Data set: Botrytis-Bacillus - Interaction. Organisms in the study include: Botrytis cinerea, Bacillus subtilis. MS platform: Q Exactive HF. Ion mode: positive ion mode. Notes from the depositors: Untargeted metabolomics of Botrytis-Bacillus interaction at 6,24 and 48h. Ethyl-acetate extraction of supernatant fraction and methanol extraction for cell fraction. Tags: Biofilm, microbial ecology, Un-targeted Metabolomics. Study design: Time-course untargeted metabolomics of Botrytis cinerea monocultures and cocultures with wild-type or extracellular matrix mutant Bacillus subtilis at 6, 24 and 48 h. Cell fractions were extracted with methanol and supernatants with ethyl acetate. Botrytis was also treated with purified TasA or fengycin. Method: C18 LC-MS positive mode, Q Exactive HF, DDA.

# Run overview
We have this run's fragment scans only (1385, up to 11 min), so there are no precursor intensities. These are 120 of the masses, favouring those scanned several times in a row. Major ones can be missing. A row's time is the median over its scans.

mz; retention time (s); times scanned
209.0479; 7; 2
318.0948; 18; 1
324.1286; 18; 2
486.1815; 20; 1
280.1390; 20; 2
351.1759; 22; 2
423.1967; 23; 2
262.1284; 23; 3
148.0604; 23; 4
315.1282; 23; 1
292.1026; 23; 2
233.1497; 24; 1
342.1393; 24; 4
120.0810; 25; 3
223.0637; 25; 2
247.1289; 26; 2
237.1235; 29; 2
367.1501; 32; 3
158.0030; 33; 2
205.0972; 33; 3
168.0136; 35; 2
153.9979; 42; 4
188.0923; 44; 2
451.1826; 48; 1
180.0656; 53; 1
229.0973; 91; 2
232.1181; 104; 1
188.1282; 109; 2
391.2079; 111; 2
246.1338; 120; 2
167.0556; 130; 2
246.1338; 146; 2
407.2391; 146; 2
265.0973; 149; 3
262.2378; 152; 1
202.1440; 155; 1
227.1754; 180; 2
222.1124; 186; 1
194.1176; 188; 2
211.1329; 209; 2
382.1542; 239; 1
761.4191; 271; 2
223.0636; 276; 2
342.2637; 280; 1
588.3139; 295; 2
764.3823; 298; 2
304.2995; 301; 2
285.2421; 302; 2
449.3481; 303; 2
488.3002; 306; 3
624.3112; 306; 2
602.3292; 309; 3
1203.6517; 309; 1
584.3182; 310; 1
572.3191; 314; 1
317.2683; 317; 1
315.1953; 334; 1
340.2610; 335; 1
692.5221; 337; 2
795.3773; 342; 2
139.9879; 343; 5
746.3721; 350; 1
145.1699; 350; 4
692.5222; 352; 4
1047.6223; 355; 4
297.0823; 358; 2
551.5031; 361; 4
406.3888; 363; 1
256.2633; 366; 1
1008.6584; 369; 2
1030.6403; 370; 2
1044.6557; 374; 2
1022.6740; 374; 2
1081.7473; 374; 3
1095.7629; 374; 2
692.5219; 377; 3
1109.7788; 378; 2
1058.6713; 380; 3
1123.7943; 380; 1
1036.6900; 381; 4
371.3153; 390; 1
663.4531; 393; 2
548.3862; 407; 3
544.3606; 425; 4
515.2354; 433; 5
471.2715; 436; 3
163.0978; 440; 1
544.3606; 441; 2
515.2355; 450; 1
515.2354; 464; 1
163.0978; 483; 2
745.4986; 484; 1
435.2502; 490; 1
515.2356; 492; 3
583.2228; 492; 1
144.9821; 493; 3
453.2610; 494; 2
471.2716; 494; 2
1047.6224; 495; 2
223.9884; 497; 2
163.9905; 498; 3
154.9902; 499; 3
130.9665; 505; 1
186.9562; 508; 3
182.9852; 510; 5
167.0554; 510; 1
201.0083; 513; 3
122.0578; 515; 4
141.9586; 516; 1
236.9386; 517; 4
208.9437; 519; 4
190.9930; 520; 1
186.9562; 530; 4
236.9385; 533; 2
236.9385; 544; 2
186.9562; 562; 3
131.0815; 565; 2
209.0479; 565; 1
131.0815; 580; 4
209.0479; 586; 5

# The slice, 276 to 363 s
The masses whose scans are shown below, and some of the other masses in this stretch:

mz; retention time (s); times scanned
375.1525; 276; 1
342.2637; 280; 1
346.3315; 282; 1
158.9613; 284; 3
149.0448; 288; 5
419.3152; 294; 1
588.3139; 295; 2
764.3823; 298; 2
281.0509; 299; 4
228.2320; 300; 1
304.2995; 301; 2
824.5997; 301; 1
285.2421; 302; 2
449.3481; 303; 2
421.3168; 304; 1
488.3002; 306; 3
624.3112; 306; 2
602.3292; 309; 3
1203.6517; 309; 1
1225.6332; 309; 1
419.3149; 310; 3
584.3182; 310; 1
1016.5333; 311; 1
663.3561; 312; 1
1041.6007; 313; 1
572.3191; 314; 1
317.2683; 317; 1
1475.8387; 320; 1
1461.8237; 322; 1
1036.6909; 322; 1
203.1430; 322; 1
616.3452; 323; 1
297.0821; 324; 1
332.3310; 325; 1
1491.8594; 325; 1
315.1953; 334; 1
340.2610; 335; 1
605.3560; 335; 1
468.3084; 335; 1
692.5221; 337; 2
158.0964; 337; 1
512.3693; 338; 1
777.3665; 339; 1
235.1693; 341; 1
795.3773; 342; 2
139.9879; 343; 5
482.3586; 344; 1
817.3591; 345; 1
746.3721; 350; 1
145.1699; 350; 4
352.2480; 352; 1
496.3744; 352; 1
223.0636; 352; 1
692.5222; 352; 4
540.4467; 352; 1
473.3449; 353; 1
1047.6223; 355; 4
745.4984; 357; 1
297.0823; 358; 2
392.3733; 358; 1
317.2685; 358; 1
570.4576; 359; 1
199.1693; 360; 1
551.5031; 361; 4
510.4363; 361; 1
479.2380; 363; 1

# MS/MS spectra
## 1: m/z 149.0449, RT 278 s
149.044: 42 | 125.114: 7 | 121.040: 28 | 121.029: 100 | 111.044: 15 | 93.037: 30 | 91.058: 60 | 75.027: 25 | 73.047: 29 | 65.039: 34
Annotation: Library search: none. Formula: undetermined. Low-mass fragments fit 111.044 C6H7O2+.

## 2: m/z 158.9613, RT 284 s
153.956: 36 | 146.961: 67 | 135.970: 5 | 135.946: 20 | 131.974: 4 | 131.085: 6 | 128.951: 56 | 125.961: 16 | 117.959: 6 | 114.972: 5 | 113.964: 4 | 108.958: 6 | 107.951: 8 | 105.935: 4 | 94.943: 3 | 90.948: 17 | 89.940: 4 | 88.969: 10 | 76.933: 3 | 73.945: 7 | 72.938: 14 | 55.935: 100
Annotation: Likely salt cluster ion.

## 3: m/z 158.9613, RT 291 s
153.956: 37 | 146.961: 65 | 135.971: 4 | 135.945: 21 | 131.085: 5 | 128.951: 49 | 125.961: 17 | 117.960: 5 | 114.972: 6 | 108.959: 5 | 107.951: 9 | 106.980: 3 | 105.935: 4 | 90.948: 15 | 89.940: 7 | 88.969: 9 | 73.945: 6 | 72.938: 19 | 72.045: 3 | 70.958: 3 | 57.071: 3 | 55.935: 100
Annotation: Likely salt cluster ion.

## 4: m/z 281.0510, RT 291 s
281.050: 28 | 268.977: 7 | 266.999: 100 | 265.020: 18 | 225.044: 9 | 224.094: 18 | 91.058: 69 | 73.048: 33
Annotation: Likely siloxane background ion.

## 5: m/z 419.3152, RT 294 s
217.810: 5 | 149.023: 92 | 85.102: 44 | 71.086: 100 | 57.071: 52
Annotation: Likely formula C26H42O4 ([M+H]+, ion C26H43O4+).
Assigned peaks:
149.023 C8H5O3+
85.102 C6H13+
71.086 C5H11+
57.071 C4H9+

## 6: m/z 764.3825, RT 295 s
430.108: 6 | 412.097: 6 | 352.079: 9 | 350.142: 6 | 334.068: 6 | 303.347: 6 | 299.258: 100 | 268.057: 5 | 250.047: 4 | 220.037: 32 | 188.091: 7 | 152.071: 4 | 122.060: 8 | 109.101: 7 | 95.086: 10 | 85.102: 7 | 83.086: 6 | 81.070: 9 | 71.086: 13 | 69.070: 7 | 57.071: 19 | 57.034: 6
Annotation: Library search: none. Formula: undetermined. Low-mass fragments fit 122.060 C7H8NO+, 109.101 C8H13+, 95.086 C7H11+, 85.102 C6H13+, 83.086 C6H11+, 81.070 C6H9+, 71.086 C5H11+, 69.070 C5H9+, 57.071 C4H9+, 57.034 C3H5O+.

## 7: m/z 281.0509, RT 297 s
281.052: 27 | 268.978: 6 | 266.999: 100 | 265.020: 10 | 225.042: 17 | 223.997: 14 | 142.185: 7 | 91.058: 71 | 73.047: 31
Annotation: Likely siloxane background ion.

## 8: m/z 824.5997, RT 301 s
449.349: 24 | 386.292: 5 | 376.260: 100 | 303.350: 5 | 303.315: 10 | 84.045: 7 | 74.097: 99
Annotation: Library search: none. Formula: undetermined. Low-mass fragments fit 84.045 C4H6NO+, 74.097 C4H12N+.

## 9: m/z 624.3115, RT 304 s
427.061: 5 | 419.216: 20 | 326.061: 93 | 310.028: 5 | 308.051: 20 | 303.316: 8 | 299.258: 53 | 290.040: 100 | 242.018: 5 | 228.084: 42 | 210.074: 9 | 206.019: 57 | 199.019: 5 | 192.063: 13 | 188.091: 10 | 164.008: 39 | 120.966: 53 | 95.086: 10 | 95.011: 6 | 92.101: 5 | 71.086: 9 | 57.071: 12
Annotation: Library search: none. Formula: undetermined. Low-mass fragments fit 95.086 C7H11+, 71.086 C5H11+.

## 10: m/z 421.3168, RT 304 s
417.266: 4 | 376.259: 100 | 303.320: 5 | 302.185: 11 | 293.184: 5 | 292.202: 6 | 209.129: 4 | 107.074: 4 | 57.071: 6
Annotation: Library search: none. Candidate ion formulas, none certain: C23H41N4O3+, score 0.47. Losses from the precursor: C2H7N to 376.259. Low-mass fragments fit 57.071 C4H9+.

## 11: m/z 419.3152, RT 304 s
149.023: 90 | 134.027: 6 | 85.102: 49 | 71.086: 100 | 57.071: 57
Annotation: Likely formula C26H42O4 ([M+H]+, ion C26H43O4+).
Assigned peaks:
149.023 C8H5O3+
85.102 C6H13+
71.086 C5H11+
57.071 C4H9+

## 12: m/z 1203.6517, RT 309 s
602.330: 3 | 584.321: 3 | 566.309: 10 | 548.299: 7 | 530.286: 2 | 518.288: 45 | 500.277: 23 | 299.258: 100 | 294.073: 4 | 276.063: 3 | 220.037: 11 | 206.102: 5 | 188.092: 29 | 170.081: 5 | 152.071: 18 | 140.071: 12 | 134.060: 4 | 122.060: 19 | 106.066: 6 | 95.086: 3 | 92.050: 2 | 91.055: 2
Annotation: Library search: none. Formula: undetermined. Low-mass fragments fit 170.081 C8H12NO3+, 152.071 C8H10NO2+, 140.071 C7H10NO2+, 122.060 C7H8NO+, 106.066 C7H8N+.

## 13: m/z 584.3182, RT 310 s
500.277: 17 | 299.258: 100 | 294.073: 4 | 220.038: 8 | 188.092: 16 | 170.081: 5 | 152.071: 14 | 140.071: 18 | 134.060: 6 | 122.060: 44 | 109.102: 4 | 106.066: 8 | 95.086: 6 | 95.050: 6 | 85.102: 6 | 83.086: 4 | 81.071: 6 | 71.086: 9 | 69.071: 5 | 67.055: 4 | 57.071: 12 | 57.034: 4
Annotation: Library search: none. Candidate ion formulas, none certain: C26H51NO11P+, score 0.22. Low-mass fragments fit 152.071 C8H10NO2+, 140.071 C7H10NO2+, 122.060 C7H8NO+, 106.066 C7H8N+, 95.086 C7H11+, 95.050 C6H7O+, 85.102 C6H13+, 81.071 C6H9+, 71.086 C5H11+, 57.071 C4H9+.

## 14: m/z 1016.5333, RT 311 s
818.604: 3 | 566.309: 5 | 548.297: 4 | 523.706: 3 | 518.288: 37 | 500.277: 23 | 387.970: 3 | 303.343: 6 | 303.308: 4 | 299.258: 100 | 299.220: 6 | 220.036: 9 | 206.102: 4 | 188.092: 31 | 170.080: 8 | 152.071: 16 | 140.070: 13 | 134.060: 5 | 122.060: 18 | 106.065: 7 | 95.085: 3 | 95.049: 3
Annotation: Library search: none. Formula: undetermined. Low-mass fragments fit 152.071 C8H10NO2+, 122.060 C7H8NO+, 106.065 C7H8N+.

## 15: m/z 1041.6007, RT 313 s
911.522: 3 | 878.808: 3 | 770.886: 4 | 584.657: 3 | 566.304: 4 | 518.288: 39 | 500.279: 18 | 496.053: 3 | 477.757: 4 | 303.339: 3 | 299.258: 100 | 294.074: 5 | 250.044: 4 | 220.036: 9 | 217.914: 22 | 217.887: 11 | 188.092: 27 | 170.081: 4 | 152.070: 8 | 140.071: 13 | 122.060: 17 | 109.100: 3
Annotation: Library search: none. Formula: undetermined. Low-mass fragments fit 152.070 C8H10NO2+, 140.071 C7H10NO2+, 122.060 C7H8NO+.

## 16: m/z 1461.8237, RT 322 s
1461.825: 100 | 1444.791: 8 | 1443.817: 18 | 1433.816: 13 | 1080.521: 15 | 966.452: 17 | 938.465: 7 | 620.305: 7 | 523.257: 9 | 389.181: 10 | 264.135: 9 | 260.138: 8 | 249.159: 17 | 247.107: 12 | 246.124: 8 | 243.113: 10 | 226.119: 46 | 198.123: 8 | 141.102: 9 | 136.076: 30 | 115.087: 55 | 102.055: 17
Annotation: Likely formula C73H112N12O19 ([M+H]+, ion C73H113N12O19+).
Assigned peaks:
1461.825 precursor
1443.817 C73H111N12O18+
264.135 C13H18N3O3+
260.138 C12H16N6O+•
249.159 C14H21N2O2+
247.107 C11H13N5O2+•
246.124 C13H16N3O2+
243.113 C14H15N2O2+
226.119 C10H16N3O3+
198.123 C9H16N3O2+
141.102 C7H13N2O+
136.076 C8H10NO+
115.087 C5H11N2O+
102.055 C4H8NO2+

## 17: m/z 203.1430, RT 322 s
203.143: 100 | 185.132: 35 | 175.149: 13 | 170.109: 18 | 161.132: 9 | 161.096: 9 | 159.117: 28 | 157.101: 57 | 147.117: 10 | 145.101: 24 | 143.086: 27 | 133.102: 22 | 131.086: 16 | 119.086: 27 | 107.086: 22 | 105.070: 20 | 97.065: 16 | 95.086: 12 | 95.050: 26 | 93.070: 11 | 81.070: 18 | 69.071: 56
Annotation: The ion is C14H19O+.
Assigned peaks:
203.143 precursor
185.132 C14H17+
175.149 C13H19+
170.109 C13H14+•
161.132 C12H17+
161.096 C11H13O+
159.117 C12H15+
157.101 C12H13+
147.117 C11H15+
145.101 C11H13+
143.086 C11H11+
133.102 C10H13+
131.086 C10H11+
119.086 C9H11+
107.086 C8H11+
105.070 C8H9+
97.065 C6H9O+
95.086 C7H11+
95.050 C6H7O+
93.070 C7H9+
81.070 C6H9+
69.071 C5H9+

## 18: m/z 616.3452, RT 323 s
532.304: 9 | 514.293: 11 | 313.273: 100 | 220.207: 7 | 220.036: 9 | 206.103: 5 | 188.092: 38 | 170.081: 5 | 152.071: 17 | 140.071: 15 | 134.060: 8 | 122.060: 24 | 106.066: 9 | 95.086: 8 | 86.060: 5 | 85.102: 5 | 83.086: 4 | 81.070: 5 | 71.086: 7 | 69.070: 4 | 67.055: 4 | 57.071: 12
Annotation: Likely formula C27H54NO12P ([M+H]+, ion C27H55NO12P+).
Assigned peaks:
532.304 C26H47NO8P+
514.293 C26H45NO7P+
313.273 C19H37O3+
220.207 C15H26N+
220.036 C7H11NO5P+
206.103 C8H16NO5+
188.092 C8H14NO4+
170.081 C8H12NO3+
152.071 C8H10NO2+
140.071 C7H10NO2+
134.060 C8H8NO+
122.060 C7H8NO+
106.066 C7H8N+
95.086 C7H11+
86.060 C4H8NO+
85.102 C6H13+
81.070 C6H9+
71.086 C5H11+
69.070 C5H9+
67.055 C5H7+
57.071 C4H9+
Candidates for C27H54NO12P [M+H]+, with the chance of each:
0.24 CCCCCCCCCCCCCCCC(=O)OCC(O)COP(=O)(O)OCCNCC1(O)OCC(O)C(O)C1O
0.09 CCCCCCCCCCCCCCCC(=O)OC(CO)COP(=O)(O)OCCNCC1(O)OCC(O)C(O)C1O
0.67 something else

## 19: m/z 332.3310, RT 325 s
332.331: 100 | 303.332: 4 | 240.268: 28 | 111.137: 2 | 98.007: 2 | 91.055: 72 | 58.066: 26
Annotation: The ion is C23H42N+.
Assigned peaks:
332.331 precursor
240.268 C16H34N+
91.055 C7H7+
58.066 C3H8N+

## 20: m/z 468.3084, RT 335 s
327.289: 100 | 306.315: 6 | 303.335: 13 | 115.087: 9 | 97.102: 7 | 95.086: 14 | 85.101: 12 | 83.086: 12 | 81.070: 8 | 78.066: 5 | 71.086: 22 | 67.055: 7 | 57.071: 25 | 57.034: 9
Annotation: lysophosphatidylethanolamine; LPE 17:0; C22H46NO7P; [M+H]+.
Assigned peaks:
327.289 C20H39O3+
306.315 C21H40N+
97.102 C7H13+
95.086 C7H11+
85.101 C6H13+
83.086 C6H11+
81.070 C6H9+
71.086 C5H11+
67.055 C5H7+
57.071 C4H9+
57.034 C3H5O+

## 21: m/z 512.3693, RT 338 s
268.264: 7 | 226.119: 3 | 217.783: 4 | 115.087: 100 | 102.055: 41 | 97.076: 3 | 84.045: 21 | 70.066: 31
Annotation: The ion is C27H50N3O6+.
Assigned peaks:
268.264 C17H34NO+
115.087 C5H11N2O+
102.055 C4H8NO2+
84.045 C4H6NO+
70.066 C4H8N+

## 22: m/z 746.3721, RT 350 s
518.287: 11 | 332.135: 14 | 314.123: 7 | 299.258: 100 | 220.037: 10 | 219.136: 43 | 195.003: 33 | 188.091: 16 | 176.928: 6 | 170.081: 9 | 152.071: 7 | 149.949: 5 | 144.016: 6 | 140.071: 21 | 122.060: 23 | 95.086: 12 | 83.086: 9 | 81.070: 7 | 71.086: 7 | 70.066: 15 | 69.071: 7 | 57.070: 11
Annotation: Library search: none. Formula: undetermined. Low-mass fragments fit 170.081 C8H12NO3+, 152.071 C8H10NO2+, 140.071 C7H10NO2+, 122.060 C7H8NO+, 95.086 C7H11+, 83.086 C6H11+, 81.070 C6H9+, 71.086 C5H11+, 70.066 C4H8N+, 69.071 C5H9+, 57.070 C4H9+.

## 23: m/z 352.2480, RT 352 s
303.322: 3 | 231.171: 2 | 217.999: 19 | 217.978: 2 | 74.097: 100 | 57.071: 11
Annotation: The ion is C20H34NO4+.
Assigned peaks:
74.097 C4H12N+
57.071 C4H9+

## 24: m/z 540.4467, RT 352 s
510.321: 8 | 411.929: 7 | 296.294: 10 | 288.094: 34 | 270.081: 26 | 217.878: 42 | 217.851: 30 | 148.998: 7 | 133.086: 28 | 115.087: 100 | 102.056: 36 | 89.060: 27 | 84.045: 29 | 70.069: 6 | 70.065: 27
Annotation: The ion is C28H62NO8+. A better scan would help confirm this.

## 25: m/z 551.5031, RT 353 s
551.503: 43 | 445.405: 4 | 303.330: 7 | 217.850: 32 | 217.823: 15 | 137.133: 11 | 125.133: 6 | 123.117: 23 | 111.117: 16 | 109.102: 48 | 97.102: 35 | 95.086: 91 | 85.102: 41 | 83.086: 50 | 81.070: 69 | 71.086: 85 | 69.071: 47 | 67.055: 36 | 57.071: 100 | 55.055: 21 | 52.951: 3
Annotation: The ion is C35H67O4+.
Assigned peaks:
551.503 precursor
137.133 C10H17+
125.133 C9H17+
123.117 C9H15+
111.117 C8H15+
109.102 C8H13+
97.102 C7H13+
95.086 C7H11+
85.102 C6H13+
83.086 C6H11+
81.070 C6H9+
71.086 C5H11+
69.071 C5H9+
67.055 C5H7+
57.071 C4H9+
55.055 C4H7+

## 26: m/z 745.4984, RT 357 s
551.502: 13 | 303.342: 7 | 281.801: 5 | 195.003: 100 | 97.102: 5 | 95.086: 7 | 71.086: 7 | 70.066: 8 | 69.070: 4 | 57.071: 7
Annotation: Likely formula C38H75O10P ([M+Na]+, ion C38H75NaO10P+).
Assigned peaks:
551.502 C33H68NaO4+
195.003 C3H9NaO6P+
97.102 C7H13+
95.086 C7H11+
71.086 C5H11+
69.070 C5H9+
57.071 C4H9+

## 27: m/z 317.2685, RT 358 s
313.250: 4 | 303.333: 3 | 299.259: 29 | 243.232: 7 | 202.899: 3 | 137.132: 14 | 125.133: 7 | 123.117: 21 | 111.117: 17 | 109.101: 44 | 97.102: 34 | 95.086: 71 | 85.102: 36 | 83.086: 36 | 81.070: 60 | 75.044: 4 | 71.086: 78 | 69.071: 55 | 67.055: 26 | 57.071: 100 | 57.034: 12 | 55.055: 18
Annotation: [M+H]+ of MG 15:0, C18H36O4.
Assigned peaks:
299.259 C18H35O3+
243.232 C15H31O2+
137.132 C10H17+
125.133 C9H17+
123.117 C9H15+
111.117 C8H15+
109.101 C8H13+
97.102 C7H13+
95.086 C7H11+
85.102 C6H13+
83.086 C6H11+
81.070 C6H9+
75.044 C3H7O2+
71.086 C5H11+
69.071 C5H9+
67.055 C5H7+
57.071 C4H9+
57.034 C3H5O+
55.055 C4H7+

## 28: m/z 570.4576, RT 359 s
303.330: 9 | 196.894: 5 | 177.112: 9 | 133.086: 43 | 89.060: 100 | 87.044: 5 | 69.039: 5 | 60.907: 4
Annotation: Likely formula C29H60O9 ([M+NH4]+, ion C29H64NO9+).
Assigned peaks:
177.112 C8H17O4+
133.086 C6H13O3+
89.060 C4H9O2+
87.044 C4H7O2+
Candidates for C29H60O9 [M+NH4]+, with the chance of each:
0.26 CCCCCCCCCCCC(C)OCCOCCOCCOCCOCCOCCOCCOCCO
0.14 CCCCCCCCCCCCCOCCOCCOCCOCCOCCOCCOCCOCCO
0.04 CCCCCCCCCCC(CC)OCCOCCOCCOCCOCCOCCOCCOCCO (in silico)
0.03 CCCCCCC(CCCCCC)OCCOCCOCCOCCOCCOCCOCCOCCO (in silico)
0.53 something else

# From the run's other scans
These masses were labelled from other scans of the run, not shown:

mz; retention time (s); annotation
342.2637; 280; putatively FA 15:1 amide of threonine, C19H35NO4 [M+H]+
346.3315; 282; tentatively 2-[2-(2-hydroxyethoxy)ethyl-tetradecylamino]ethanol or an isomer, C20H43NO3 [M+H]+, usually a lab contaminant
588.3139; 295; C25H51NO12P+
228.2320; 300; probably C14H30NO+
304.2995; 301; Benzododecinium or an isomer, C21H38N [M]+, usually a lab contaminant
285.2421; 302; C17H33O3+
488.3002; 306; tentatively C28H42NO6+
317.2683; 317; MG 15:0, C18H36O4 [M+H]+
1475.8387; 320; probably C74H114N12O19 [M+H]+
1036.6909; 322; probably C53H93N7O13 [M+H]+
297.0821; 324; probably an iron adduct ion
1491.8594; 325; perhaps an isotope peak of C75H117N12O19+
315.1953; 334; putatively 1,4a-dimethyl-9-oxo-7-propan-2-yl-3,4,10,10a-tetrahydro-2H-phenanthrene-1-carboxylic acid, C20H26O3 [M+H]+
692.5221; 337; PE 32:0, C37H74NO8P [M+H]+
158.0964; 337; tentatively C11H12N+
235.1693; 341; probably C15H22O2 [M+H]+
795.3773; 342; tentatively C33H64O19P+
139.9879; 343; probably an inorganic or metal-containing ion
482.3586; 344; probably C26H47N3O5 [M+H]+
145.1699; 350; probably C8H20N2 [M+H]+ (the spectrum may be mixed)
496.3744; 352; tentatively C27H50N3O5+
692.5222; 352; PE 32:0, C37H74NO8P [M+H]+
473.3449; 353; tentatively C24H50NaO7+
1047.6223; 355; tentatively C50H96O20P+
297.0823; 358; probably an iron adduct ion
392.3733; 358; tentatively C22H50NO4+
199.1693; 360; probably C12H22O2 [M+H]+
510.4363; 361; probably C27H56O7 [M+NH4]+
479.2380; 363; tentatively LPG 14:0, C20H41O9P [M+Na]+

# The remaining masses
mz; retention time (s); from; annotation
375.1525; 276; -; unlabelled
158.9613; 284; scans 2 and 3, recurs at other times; probably a salt cluster ion (perhaps background, or a peak's tail)
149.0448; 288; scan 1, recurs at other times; unlabelled (perhaps background, or a peak's tail)
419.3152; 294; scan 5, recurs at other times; probably C26H42O4 [M+H]+ (perhaps background, or a peak's tail)
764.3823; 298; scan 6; unlabelled
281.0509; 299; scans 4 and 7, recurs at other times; probably a siloxane background ion (perhaps background, or a peak's tail)
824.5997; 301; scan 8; unlabelled
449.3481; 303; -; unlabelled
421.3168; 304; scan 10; unlabelled
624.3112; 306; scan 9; unlabelled
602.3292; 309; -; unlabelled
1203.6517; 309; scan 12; unlabelled
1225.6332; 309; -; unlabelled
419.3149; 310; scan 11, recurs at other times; probably C26H42O4 [M+H]+ (perhaps background, or a peak's tail)
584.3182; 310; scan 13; unlabelled
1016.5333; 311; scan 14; unlabelled
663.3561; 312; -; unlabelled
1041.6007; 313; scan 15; unlabelled
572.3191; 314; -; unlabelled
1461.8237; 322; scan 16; probably C73H112N12O19 [M+H]+
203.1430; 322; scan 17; C14H19O+
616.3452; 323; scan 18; probably C27H54NO12P [M+H]+
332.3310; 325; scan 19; C23H42N+
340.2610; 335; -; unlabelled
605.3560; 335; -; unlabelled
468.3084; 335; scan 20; LPE 17:0, C22H46NO7P [M+H]+
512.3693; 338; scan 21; C27H50N3O6+
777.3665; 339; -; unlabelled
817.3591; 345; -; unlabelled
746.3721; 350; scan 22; unlabelled
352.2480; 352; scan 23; C20H34NO4+
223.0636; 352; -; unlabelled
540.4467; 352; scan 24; probably C28H62NO8+
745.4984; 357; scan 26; probably C38H75O10P [M+Na]+
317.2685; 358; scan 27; MG 15:0, C18H36O4 [M+H]+
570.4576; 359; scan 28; probably C29H60O9 [M+NH4]+
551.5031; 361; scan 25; C35H67O4+